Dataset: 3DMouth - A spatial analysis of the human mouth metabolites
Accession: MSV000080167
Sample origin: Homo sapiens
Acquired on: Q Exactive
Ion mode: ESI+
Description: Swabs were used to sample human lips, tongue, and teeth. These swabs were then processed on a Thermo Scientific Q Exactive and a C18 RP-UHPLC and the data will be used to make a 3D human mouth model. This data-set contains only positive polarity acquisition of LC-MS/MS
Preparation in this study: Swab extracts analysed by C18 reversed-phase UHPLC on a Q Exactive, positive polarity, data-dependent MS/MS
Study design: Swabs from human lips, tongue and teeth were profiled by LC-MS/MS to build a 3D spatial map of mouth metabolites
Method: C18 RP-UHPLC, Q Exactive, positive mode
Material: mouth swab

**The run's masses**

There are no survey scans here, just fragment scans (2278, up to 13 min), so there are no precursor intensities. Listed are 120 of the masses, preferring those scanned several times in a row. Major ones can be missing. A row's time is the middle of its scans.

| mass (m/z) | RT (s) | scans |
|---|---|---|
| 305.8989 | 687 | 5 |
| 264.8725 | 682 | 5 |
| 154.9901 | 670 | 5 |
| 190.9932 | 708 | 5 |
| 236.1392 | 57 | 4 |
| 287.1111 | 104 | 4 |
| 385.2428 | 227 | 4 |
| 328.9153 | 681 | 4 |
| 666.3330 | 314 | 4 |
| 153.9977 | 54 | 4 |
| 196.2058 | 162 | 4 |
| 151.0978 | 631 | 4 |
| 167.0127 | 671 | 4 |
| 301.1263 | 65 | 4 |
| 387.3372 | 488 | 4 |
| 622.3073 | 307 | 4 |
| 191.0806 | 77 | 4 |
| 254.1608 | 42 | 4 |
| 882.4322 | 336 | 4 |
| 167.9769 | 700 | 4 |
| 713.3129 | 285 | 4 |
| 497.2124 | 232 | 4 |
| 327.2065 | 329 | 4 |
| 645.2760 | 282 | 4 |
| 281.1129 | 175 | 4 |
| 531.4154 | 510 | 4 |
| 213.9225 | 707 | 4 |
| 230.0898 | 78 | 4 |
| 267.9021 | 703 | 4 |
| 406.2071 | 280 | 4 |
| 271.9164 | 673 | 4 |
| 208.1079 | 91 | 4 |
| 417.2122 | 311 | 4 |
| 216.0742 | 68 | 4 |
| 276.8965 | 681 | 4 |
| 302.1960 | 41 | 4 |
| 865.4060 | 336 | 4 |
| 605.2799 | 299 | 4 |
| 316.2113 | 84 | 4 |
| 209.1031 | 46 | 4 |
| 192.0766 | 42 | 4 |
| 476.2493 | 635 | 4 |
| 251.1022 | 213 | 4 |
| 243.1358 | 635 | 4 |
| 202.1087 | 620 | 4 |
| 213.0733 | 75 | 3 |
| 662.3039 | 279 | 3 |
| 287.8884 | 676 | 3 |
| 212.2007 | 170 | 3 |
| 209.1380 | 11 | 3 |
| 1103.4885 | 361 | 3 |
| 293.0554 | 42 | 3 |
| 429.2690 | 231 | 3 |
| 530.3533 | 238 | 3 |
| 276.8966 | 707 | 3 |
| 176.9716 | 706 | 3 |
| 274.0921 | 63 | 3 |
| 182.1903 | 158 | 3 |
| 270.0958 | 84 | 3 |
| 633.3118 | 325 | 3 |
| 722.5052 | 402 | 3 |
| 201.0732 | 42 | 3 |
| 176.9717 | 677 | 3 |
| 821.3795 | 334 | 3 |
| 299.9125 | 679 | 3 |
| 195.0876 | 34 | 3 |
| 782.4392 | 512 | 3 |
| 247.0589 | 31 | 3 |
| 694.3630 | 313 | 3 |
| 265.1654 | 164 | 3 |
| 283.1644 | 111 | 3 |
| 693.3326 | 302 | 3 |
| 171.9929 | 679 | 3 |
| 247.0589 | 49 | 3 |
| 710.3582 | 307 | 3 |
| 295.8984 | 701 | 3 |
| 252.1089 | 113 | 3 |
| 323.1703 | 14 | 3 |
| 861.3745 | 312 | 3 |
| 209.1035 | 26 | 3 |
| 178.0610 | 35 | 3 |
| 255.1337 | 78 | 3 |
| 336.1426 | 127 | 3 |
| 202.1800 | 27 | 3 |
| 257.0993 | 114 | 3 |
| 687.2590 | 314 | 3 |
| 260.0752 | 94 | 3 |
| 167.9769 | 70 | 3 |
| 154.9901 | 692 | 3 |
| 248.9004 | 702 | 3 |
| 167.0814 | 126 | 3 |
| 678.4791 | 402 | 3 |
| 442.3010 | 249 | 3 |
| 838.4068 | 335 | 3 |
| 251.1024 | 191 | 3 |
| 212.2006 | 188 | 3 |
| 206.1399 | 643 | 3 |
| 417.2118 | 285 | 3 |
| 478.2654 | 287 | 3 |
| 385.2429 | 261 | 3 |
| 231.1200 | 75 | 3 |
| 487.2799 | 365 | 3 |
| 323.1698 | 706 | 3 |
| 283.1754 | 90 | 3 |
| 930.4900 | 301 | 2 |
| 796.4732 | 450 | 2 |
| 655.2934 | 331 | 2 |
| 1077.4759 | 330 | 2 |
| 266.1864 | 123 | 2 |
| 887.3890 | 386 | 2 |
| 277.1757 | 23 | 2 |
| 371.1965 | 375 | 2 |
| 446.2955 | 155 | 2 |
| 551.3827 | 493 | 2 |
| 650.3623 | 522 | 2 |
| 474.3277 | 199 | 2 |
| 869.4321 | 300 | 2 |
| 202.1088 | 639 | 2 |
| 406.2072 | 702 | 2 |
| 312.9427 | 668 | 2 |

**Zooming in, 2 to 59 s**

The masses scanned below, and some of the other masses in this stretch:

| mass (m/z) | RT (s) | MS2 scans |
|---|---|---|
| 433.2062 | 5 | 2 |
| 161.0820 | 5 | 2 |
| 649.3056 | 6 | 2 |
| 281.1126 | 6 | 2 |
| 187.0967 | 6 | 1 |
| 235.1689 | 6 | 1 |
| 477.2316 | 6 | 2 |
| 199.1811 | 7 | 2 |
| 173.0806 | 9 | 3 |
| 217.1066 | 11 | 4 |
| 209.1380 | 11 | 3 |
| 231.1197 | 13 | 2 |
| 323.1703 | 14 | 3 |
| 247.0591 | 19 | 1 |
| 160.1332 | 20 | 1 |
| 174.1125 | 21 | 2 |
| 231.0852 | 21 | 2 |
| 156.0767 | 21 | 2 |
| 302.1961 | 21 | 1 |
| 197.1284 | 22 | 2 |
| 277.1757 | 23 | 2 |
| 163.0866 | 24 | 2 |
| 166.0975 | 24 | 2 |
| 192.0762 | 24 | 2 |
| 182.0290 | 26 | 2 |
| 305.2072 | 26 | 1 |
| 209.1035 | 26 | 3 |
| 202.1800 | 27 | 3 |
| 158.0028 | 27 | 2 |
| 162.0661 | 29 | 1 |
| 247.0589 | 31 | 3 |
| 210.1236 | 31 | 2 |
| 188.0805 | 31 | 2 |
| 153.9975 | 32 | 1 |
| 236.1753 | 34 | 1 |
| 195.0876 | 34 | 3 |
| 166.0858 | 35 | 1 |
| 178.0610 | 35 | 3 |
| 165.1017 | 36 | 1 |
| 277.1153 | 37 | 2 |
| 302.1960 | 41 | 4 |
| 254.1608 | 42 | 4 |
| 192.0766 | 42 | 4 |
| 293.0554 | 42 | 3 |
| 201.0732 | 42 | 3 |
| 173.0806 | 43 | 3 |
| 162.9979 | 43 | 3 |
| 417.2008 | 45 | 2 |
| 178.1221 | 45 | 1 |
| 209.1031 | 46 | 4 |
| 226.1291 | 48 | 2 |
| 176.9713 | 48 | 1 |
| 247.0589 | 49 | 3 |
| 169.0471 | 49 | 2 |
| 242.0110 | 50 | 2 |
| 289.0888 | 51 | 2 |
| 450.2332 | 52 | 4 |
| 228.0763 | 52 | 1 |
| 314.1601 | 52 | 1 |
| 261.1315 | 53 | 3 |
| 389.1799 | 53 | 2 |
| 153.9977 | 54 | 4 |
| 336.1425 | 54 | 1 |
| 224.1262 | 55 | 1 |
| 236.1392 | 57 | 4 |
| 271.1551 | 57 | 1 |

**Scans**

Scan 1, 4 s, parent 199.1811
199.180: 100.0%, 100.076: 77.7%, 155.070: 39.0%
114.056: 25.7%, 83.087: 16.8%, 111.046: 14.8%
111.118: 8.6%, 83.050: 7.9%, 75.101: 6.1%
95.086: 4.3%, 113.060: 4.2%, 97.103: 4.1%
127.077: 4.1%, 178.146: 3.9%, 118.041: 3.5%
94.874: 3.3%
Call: Best ion formula, uncertain: C11H23N2O+. This scan alone may not settle the call.
Peak formulas, by exact mass: 83.050 C5H7O+; 83.087 C6H11+; 95.086 C7H11+; 97.103 C7H13+; 100.076 C5H10NO+ (C6H13N lost); 111.118 C8H15+ (C3H8N2O lost); 199.180 precursor

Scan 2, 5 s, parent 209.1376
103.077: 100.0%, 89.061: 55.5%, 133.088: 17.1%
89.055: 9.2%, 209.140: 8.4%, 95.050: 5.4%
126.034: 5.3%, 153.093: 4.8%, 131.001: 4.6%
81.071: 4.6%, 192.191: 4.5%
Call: [M+H]+ of C9H20O5; best candidate, uncertain: COCCOCCOCCOCCO. Class: Organooxygen compounds.
Ranked candidates for C9H20O5 [M+H]+: COCCOCCOCCOCCO, p=0.63; something else, p=0.37
Peak formulas, by exact mass: 81.071 C6H9+; 89.061 C4H9O2+; 95.050 C6H7O+; 103.077 C5H11O2+; 209.140 precursor

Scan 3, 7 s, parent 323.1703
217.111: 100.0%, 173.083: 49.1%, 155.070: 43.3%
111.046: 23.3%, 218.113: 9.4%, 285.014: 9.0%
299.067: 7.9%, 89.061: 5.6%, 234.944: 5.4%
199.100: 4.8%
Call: The ion is C14H27O8+. Some main peaks are unassigned, so the spectrum may be mixed.

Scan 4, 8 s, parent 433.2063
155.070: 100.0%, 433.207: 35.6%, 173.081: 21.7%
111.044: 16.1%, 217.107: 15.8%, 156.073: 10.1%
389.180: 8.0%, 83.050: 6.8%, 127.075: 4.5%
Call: [M+H]+ of C20H32O10; best candidate, uncertain: 1,4,7,14,17,20-hexaoxacyclohexacosane-8,13,21,26-tetrone, O=C1CCCCC(=O)OCCOCCOC(=O)CCCCC(=O)OCCOCCO1. Class: Carboxylic acids and derivatives.
Ranked candidates for C20H32O10 [M+H]+: 1,4,7,14,17,20-hexaoxacyclohexacosane-8,13,21,26-tetrone, O=C1CCCCC(=O)OCCOCCOC(=O)CCCCC(=O)OCCOCCO1, p=0.67; something else, p=0.33
Peak formulas, by exact mass: 83.050 C5H7O+; 111.044 C6H7O2+; 127.075 C7H11O2+; 173.081 C8H13O4+; 217.107 C10H17O5+; 389.180 C18H29O9+ (C2H4O lost); 433.207 precursor

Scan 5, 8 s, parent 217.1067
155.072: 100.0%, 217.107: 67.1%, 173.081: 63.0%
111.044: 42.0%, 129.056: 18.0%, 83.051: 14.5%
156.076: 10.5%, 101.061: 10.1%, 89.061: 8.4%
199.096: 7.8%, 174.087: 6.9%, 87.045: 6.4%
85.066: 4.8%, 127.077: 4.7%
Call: The ion is C10H17O5+.
Peak formulas, by exact mass: 83.051 C5H7O+; 85.066 C5H9O+; 87.045 C4H7O2+; 89.061 C4H9O2+; 101.061 C5H9O2+; 111.044 C6H7O2+; 127.077 C7H11O2+ (C3H6O3 lost); 129.056 C6H9O3+ (C4H8O2 lost); 173.081 C8H13O4+ (C2H4O lost); 199.096 C10H15O4+ (H2O lost); 217.107 precursor

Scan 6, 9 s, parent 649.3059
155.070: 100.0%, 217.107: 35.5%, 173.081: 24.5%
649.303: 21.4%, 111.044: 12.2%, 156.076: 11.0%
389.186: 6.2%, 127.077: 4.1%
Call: Best ion formula, uncertain: C30H49O15+.
Ranked candidates for C30H48O15 [M+H]+: O=C1CCCCC(=O)OCCOCCOC(=O)CCCCC(=O)OCCOCCOC(=O)CCCCC(=O)OCCOCCO1 (in silico), p=0.22; something else, p=0.78
Peak formulas, by exact mass: 111.044 C6H7O2+; 127.077 C7H11O2+; 173.081 C8H13O4+; 217.107 C10H17O5+; 649.303 precursor

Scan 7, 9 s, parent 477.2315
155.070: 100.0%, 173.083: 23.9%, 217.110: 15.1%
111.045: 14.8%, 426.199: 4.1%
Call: Ion C22H37O11+, likely [M+H]+ of C22H36O11; structure open.
Ranked candidates for C22H36O11 [M+H]+: O=C1CCCCC(=O)OCCOCCOC(=O)CCCCC(=O)OCCOCCOCCO1 (in silico), p=0.20; something else, p=0.80
Peak formulas, by exact mass: 111.045 C6H7O2+; 217.110 C10H17O5+

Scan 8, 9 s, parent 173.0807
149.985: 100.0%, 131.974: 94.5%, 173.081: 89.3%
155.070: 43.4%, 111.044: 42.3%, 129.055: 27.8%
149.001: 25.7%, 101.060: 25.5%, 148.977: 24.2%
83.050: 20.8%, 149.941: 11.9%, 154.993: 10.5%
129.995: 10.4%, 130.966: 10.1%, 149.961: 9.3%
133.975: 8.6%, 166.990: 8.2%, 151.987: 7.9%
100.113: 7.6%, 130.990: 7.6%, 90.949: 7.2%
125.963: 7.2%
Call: The ion is C8H13O4+. May be an in-source fragment.

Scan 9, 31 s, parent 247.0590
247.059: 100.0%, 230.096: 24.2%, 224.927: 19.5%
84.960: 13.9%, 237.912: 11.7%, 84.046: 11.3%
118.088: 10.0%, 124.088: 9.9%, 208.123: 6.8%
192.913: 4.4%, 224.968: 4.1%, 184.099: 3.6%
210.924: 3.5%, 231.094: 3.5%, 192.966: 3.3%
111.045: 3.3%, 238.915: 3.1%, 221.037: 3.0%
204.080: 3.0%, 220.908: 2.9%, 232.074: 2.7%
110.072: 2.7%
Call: Best ion formula, uncertain: C9H12KN4O2+. This ion alone may not settle the call.

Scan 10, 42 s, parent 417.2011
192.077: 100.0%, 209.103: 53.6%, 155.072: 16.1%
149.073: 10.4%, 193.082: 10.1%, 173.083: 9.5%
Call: Best ion formula, uncertain: C18H25N8O4+. This ion alone may not settle the call.
Peak formulas, by exact mass: 149.073 C8H9N2O+; 173.083 C9H9N4+; 192.077 C9H10N3O2+; 209.103 C9H13N4O2+

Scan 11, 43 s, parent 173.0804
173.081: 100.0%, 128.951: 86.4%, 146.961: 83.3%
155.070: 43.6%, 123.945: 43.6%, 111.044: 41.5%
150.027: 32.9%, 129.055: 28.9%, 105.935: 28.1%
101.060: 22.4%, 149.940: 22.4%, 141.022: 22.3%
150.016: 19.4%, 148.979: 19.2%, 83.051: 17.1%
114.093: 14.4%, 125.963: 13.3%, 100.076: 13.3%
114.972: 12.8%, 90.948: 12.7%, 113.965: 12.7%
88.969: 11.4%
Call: Best ion formula, uncertain: C8H13O4+. May be an in-source fragment. Some main peaks are unassigned, so the spectrum may be mixed.

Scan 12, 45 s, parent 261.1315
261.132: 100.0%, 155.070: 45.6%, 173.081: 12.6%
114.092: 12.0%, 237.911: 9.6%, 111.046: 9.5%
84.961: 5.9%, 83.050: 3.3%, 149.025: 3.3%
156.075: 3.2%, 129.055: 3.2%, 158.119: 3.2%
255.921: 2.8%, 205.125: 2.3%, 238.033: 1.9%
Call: Reads as magnesium adduct ion (MgC12H19N3O2+).

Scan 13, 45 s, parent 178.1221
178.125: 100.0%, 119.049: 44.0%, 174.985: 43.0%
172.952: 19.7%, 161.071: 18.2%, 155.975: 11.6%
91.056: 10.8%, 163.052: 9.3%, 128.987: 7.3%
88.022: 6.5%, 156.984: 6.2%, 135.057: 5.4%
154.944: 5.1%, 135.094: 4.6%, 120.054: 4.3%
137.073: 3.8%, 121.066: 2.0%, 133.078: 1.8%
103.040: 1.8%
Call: The ion is C11H16NO+. This scan alone may not settle the call.

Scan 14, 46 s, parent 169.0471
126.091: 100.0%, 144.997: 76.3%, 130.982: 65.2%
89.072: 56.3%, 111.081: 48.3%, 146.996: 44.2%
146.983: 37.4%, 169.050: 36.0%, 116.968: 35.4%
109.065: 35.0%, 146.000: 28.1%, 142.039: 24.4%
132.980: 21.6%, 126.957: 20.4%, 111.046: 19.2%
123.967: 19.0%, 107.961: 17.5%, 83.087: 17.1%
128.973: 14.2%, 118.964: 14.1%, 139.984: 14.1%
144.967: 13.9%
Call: Best ion formula, uncertain: C6H10NaO4+. This scan alone may not settle the call. Some main peaks are unassigned, so the spectrum may be mixed.

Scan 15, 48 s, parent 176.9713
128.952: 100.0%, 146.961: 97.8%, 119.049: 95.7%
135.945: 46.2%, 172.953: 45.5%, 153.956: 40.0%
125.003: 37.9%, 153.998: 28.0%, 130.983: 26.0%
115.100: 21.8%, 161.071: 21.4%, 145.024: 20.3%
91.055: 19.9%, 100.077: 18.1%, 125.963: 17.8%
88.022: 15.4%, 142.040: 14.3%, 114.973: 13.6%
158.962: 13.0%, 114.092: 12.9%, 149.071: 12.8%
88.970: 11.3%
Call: Reads as iron adduct ion (FeC3H7NO4+).

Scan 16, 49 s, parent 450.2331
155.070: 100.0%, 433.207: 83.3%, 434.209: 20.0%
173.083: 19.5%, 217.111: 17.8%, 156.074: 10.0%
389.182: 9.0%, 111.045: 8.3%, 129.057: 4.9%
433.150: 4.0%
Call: [M+NH4]+ of C20H32O10, probably 1,4,7,14,17,20-hexaoxacyclohexacosane-8,13,21,26-tetrone, O=C1CCCCC(=O)OCCOCCOC(=O)CCCCC(=O)OCCOCCO1. Class: Carboxylic acids and derivatives.
Ranked candidates for C20H32O10 [M+NH4]+: 1,4,7,14,17,20-hexaoxacyclohexacosane-8,13,21,26-tetrone, O=C1CCCCC(=O)OCCOCCOC(=O)CCCCC(=O)OCCOCCO1, p=0.74; something else, p=0.26
Peak formulas, by exact mass: 111.045 C6H7O2+; 389.182 C18H29O9+ (C2H7NO lost); 433.207 C20H33O10+ (NH3 lost)

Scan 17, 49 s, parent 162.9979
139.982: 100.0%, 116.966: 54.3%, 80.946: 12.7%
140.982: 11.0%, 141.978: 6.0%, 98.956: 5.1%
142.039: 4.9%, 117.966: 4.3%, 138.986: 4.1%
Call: Reads as inorganic or metal-containing ion.

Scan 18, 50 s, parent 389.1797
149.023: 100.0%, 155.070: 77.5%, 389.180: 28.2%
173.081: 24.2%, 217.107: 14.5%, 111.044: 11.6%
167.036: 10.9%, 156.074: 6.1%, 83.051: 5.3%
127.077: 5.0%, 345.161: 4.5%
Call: [M+H]+ of C18H28O9; best candidate, uncertain: 1,4,7,14,17-pentaoxacyclotricosane-8,13,18,23-tetrone, O=C1CCCCC(=O)OCCOC(=O)CCCCC(=O)OCCOCCO1.
Ranked candidates for C18H28O9 [M+H]+: 1,4,7,14,17-pentaoxacyclotricosane-8,13,18,23-tetrone, O=C1CCCCC(=O)OCCOC(=O)CCCCC(=O)OCCOCCO1, p=0.65; something else, p=0.35
Peak formulas, by exact mass: 83.051 C5H7O+; 111.044 C6H7O2+; 127.077 C7H11O2+; 149.023 C8H5O3+; 173.081 C8H13O4+; 217.107 C10H17O5+; 389.180 precursor

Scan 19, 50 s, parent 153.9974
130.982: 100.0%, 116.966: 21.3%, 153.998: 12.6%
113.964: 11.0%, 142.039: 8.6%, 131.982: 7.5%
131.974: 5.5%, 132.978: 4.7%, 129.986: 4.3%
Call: Reads as inorganic or metal-containing ion.

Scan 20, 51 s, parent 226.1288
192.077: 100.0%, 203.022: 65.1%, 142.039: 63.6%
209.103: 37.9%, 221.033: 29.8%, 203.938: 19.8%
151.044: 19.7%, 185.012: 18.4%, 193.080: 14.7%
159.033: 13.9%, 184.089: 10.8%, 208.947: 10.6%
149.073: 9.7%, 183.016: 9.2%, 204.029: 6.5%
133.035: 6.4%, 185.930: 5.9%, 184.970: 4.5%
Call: Best ion formula, uncertain: C9H16N5O2+. Some main peaks are unassigned, so the spectrum may be mixed.

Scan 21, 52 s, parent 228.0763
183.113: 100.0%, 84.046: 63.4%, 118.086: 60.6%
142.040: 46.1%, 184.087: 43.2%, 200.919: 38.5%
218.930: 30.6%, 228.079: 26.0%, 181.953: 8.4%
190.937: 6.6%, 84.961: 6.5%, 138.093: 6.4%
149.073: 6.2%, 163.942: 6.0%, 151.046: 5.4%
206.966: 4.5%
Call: Losses from the precursor: CO2 to 184.087. Small ions: 118.086 C5H12NO2+, 84.046 C4H6NO+. Commonly read as 84.046 (glutamate or glutamine fragment), though other structures fit.

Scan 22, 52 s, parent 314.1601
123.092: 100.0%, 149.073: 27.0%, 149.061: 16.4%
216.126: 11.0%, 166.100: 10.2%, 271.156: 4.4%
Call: Ion C16H20N5O2+, likely [M+H]+ of C16H19N5O2; structure open.
Peak formulas, by exact mass: 123.092 C7H11N2+; 149.061 C9H9O2+; 149.073 C8H9N2O+; 271.156 C15H19N4O+ (HNCO lost)

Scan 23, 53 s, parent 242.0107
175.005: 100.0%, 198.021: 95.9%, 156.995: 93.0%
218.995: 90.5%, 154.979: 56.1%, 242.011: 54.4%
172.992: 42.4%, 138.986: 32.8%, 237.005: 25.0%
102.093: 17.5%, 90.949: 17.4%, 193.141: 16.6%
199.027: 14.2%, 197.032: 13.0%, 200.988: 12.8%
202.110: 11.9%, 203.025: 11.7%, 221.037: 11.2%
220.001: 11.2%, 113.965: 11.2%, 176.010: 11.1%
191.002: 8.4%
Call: Reads as iron adduct ion (FeC8H12NO4+).

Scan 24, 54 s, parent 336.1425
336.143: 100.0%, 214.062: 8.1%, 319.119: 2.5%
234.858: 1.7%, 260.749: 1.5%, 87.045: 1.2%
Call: Elutes with scan 22, and the two masses fit one molecule, C16H19N5O2, as [M+H]+ there and [M+Na]+ here. So this ion is probably C16H19N5NaO2+.
Peak formulas, by exact mass: 87.045 C4H7O2+; 319.119 C16H16N4NaO2+ (NH3 lost); 336.143 precursor

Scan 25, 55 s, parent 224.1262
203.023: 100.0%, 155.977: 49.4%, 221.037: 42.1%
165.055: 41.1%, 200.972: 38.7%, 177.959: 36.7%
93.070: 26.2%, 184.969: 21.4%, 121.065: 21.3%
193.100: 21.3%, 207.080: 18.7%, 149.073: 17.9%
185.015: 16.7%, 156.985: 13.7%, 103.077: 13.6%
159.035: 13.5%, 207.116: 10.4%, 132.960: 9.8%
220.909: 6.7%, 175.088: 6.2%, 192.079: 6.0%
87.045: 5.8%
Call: Losses from the precursor: C3H9N to 165.055. Small ions: 103.077 C5H11O2+, 87.045 C4H7O2+.

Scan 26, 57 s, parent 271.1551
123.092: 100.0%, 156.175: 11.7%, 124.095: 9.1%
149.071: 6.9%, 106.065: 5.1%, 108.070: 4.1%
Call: Best ion formula, uncertain: C15H19N4O+.
Ranked candidates for C15H18N4O [M+H]+: 1,3-bis(5-amino-2-methylphenyl)urea, Cc1ccc(N)cc1NC(=O)Nc1cc(N)ccc1C, p=0.45; 1,3-bis(3-amino-4-methylphenyl)urea, Cc1ccc(NC(=O)Nc2ccc(C)c(N)c2)cc1N, p=0.05; 1,3-bis(3-amino-2-methylphenyl)urea, Cc1c(N)cccc1NC(=O)Nc1cccc(N)c1C, p=0.03; something else, p=0.47
Peak formulas, by exact mass: 106.065 C7H8N+; 123.092 C7H11N2+; 149.071 C8H9N2O+

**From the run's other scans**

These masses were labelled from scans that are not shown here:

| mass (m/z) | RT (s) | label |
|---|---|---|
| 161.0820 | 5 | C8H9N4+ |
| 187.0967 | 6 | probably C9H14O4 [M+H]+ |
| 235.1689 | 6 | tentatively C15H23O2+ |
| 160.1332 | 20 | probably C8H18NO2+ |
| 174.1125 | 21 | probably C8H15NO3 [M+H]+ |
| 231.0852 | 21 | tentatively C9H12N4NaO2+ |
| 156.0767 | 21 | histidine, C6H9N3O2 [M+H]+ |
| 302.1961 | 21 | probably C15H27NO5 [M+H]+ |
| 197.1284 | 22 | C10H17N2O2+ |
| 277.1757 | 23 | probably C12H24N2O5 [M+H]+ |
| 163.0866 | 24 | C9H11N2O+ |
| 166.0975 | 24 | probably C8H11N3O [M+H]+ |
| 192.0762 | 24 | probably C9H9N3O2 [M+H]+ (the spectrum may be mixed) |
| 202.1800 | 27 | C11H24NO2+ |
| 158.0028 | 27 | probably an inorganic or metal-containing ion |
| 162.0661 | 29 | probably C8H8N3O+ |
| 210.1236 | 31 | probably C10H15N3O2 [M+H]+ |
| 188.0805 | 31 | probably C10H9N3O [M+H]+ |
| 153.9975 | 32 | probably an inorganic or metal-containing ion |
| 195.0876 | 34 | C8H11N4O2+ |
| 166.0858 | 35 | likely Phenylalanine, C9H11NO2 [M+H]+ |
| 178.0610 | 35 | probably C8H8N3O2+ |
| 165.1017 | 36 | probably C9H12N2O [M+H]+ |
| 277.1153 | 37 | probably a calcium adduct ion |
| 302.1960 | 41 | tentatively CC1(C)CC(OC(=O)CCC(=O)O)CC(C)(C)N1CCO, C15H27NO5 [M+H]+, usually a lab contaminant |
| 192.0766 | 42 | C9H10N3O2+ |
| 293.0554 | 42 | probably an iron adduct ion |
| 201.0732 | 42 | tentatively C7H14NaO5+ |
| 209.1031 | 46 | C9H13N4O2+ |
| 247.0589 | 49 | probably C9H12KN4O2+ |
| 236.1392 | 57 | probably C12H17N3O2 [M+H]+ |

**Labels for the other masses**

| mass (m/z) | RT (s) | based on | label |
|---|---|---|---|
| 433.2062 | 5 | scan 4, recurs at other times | tentatively 1,4,7,14,17,20-hexaoxacyclohexacosane-8,13,21,26-tetrone, C20H32O10 [M+H]+, usually a lab contaminant (perhaps background, or a peak's tail) |
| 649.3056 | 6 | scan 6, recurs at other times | tentatively C30H49O15+ (perhaps background, or a peak's tail) |
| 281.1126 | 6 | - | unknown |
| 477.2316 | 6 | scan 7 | probably C22H36O11 [M+H]+ |
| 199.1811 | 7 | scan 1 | tentatively C11H23N2O+ |
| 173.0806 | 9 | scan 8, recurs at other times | probably C8H13O4+ (perhaps background, or a peak's tail) |
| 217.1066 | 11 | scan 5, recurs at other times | C10H17O5+ (perhaps background, or a peak's tail) |
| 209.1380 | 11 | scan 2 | tentatively COCCOCCOCCOCCO, C9H20O5 [M+H]+, usually a lab contaminant |
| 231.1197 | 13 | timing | probably [M+Na]+ of the molecule that gives 209.1380 (tentatively COCCOCCOCCOCCO), usually a lab contaminant |
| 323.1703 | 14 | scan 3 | probably C14H27O8+ (the spectrum may be mixed) |
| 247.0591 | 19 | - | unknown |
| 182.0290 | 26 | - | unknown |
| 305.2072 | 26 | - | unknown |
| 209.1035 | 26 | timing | probably [M+NH4]+ of the molecule that gives 192.0762 (C9H9N3O2) |
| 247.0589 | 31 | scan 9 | tentatively C9H12KN4O2+ |
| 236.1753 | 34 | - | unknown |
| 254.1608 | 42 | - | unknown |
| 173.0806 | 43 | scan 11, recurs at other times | tentatively C8H13O4+ (the spectrum may be mixed) (perhaps background, or a peak's tail) |
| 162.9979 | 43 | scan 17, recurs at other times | probably an inorganic or metal-containing ion (perhaps background, or a peak's tail) |
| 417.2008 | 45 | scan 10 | tentatively C18H25N8O4+ |
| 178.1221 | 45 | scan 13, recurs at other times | probably C11H16NO+ (perhaps background, or a peak's tail) |
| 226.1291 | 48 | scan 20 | tentatively C9H16N5O2+ (the spectrum may be mixed) |
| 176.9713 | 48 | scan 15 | probably an iron adduct ion |
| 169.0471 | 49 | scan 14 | tentatively C6H10NaO4+ (the spectrum may be mixed) |
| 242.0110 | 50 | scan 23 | probably an iron adduct ion |
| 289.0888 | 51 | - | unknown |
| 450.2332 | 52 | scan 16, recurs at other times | likely 1,4,7,14,17,20-hexaoxacyclohexacosane-8,13,21,26-tetrone, C20H32O10 [M+NH4]+, usually a lab contaminant (perhaps background, or a peak's tail) |
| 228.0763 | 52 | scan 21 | unknown |
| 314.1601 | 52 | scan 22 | probably C16H19N5O2 [M+H]+ |
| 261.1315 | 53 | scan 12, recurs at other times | probably a magnesium adduct ion (perhaps background, or a peak's tail) |
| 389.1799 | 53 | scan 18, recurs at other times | tentatively 1,4,7,14,17-pentaoxacyclotricosane-8,13,18,23-tetrone, C18H28O9 [M+H]+, usually a lab contaminant (perhaps background, or a peak's tail) |
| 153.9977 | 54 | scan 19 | probably an inorganic or metal-containing ion |
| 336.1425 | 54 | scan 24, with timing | probably [M+Na]+ of the molecule that gives 314.1601 (C16H19N5O2) |
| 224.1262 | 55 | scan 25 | unknown |
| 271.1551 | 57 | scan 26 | tentatively C15H19N4O+ |

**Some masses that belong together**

- At 11 s, 2 masses probably come from one molecule, tentatively COCCOCCOCCOCCO (C9H20O5), usually a lab contaminant: 209.1380 [M+H]+ and 231.1197 [M+Na]+.
- At 24 s, 2 masses probably come from one molecule, C9H9N3O2: 192.0762 [M+H]+ and 209.1035 [M+NH4]+.
- At 52 s, 2 masses probably come from one molecule, C16H19N5O2: 314.1601 [M+H]+ and 336.1425 [M+Na]+.